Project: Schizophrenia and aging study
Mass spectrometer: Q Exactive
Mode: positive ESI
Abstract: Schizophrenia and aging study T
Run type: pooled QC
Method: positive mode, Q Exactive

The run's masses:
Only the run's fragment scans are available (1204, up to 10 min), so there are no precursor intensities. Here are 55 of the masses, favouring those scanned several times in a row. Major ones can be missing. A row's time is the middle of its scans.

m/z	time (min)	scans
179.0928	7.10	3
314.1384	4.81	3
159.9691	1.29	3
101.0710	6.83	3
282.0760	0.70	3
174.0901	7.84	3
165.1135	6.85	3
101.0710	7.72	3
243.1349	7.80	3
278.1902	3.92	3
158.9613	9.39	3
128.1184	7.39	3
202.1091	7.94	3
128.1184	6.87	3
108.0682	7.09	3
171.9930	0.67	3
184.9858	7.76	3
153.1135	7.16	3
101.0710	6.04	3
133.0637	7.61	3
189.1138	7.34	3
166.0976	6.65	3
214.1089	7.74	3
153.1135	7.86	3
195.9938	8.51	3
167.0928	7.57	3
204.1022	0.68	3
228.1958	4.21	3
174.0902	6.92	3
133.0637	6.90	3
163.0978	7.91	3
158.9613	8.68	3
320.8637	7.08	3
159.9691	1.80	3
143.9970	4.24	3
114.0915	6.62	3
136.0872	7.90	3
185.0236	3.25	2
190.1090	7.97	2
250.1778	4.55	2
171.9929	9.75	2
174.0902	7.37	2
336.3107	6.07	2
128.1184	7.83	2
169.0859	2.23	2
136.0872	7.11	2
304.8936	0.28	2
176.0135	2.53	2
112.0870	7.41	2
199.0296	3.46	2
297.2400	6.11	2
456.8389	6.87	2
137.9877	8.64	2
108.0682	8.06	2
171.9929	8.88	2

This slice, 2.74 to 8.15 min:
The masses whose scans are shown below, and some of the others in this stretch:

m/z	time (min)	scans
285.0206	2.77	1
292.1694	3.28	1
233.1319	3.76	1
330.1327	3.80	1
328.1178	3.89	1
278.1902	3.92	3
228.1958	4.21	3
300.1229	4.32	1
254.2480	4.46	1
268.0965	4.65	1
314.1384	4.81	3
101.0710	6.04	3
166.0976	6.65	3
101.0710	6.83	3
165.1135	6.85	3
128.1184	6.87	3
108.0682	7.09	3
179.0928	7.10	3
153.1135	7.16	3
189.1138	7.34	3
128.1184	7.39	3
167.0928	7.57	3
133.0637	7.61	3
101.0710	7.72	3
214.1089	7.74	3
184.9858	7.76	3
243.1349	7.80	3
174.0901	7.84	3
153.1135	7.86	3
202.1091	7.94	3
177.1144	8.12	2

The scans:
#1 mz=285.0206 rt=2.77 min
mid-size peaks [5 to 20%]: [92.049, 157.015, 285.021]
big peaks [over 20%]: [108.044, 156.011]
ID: Composition C10H10ClN4O2S+; not identified further.
Assigned peaks:
- 285.021 C10H10ClN4O2S+ precursor
- 156.011 C6H6NO2S+
- 108.044 C6H6NO+
- 92.049 C6H6N+

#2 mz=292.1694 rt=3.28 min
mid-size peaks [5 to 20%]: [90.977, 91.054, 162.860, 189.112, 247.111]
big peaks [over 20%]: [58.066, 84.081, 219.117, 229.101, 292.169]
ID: Ion C20H22NO+, likely [M+H]+ of C20H21NO; structure open. Class: Dibenzocycloheptenes.
Assigned peaks:
- 292.169 C20H22NO+ precursor
- 247.111 C18H15O+
- 229.101 C18H13+
- 219.117 C17H15+
- 91.054 C7H7+
- 84.081 C5H10N+
- 58.066 C3H8N+
Candidates for C20H21NO [M+H]+, with the chance of each:
- CN(C)CCC=C1c2ccccc2C2OC2c2ccccc21: 22%
- CN(C)CCC=C1c2ccccc2CC(=O)c2ccccc21 (in silico): 6%
- CN(C)CC1CC2=C(O1)c1ccccc1Cc1ccccc12: 3%
- other: 69%

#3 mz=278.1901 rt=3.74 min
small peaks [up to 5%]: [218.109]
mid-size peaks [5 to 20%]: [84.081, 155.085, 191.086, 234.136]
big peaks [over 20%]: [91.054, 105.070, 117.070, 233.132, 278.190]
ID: Amitriptyline, C20H23N, [M+H]+, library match (level 2). SMILES CN(C)CCC=C1c2ccccc2CCc2ccccc21.
Assigned peaks:
- 278.190 C20H24N+ precursor
- 233.132 C18H17+
- 218.109 C17H14+•
- 191.086 C15H11+
- 155.085 C12H11+
- 117.070 C9H9+
- 105.070 C8H9+
- 91.054 C7H7+ benzyl/tropylium
- 84.081 C5H10N+

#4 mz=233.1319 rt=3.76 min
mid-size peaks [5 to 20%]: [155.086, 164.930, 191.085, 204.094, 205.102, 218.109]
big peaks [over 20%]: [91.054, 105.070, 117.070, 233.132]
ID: Composition C18H17+; not identified further.
Assigned peaks:
- 233.132 C18H17+ precursor
- 218.109 C17H14+•
- 205.102 C16H13+
- 204.094 C16H12+•
- 191.085 C15H11+
- 155.086 C12H11+
- 117.070 C9H9+
- 105.070 C8H9+
- 91.054 C7H7+
Candidates, with the chance of each:
- C=CC=C1c2ccccc2CCc2ccccc21 as [M+H]+: 11%
- OCCC=C1c2ccccc2CCc2ccccc21 as [M+H-H2O]+: 3%
- other: 86%

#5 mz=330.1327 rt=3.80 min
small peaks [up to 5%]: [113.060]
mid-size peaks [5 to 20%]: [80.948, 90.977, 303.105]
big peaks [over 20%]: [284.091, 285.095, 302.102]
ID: Ion C18H20NO5+, likely [M+H]+ of C18H19NO5; structure open.
Assigned peaks:
- 302.102 C16H16NO5+
- 284.091 C16H14NO4+
- 113.060 C6H9O2+

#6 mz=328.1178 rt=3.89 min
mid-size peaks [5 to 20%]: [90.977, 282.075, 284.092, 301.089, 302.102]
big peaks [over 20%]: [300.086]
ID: Ion C18H18NO5+, likely [M+H]+ of C18H17NO5; structure open.
Assigned peaks:
- 302.102 C16H16NO5+
- 300.086 C16H14NO5+
- 284.092 C16H14NO4+
- 282.075 C16H12NO4+

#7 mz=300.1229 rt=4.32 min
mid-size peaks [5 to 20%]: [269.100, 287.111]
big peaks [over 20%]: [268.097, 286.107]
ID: Ion C17H18NO4+, likely [M+H]+ of C17H17NO4; structure open. Class: Coumarins and derivatives.
Assigned peaks:
- 286.107 C16H16NO4+
- 268.097 C16H14NO3+
Candidates for C17H17NO4 [M+H]+, with the chance of each:
- COC(=O)c1cc2cc3c4c(c2oc1=O)CCCN4CCC3 (in silico): 20%
- other: 80%

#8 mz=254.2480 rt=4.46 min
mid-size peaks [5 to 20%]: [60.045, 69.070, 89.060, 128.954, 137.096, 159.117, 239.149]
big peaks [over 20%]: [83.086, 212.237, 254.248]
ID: Composition C16H32NO+; not identified further.
Assigned peaks:
- 254.248 C16H32NO+ precursor
- 212.237 C14H30N+
- 137.096 C9H13O+
- 83.086 C6H11+
- 69.070 C5H9+
- 60.045 C2H6NO+

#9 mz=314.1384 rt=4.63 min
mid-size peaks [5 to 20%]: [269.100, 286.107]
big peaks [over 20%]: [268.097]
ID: Best structure, with high confidence: Coumarin 314, CCOC(=O)c1cc2cc3c4c(c2oc1=O)CCCN4CCC3 (C18H19NO4, [M+H]+).
Assigned peaks:
- 286.107 C16H16NO4+
- 268.097 C16H14NO3+
Candidates for C18H19NO4 [M+H]+, with the chance of each:
- Coumarin 314, CCOC(=O)c1cc2cc3c4c(c2oc1=O)CCCN4CCC3: 93%
- other: 7%

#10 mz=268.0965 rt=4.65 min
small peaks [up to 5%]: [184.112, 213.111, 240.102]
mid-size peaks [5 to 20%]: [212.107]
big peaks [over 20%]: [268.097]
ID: Composition C16H14NO3+; not identified further.
Assigned peaks:
- 268.097 C16H14NO3+ precursor
- 240.102 C15H14NO2+
- 212.107 C14H14NO+
- 184.112 C13H14N+

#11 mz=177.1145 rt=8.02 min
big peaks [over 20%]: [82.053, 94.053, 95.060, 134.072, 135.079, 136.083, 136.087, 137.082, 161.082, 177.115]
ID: Composition C9H13N4+; not identified further.
Assigned peaks:
- 177.115 C9H13N4+ precursor
- 161.082 C8H9N4+
- 137.082 C6H9N4+
- 136.087 C7H10N3+
- 135.079 C7H9N3+•
- 134.072 C7H8N3+
- 95.060 C5H7N2+
- 94.053 C5H6N2+•

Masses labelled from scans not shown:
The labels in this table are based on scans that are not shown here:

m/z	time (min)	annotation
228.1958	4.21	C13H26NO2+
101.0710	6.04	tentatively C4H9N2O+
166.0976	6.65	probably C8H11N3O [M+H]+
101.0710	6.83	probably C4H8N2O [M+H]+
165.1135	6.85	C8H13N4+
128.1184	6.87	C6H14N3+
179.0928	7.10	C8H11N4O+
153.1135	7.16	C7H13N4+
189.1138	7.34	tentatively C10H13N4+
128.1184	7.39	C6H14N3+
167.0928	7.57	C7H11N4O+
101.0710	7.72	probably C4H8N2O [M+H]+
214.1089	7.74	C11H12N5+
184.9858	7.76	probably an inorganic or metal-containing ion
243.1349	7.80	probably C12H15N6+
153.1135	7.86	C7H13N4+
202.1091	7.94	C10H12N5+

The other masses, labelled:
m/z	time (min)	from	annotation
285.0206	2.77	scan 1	C10H10ClN4O2S+
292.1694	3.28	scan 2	probably C20H21NO [M+H]+
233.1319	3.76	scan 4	C18H17+
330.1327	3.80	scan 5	probably C18H19NO5 [M+H]+
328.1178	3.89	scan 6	probably C18H17NO5 [M+H]+
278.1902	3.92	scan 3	putatively Amitriptyline, C20H23N [M+H]+
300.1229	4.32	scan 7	probably C17H17NO4 [M+H]+
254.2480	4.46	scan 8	C16H32NO+
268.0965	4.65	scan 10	C16H14NO3+
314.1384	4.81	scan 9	Coumarin 314, C18H19NO4 [M+H]+, usually a lab contaminant
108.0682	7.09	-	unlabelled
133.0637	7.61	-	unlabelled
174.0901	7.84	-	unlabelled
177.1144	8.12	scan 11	C9H13N4+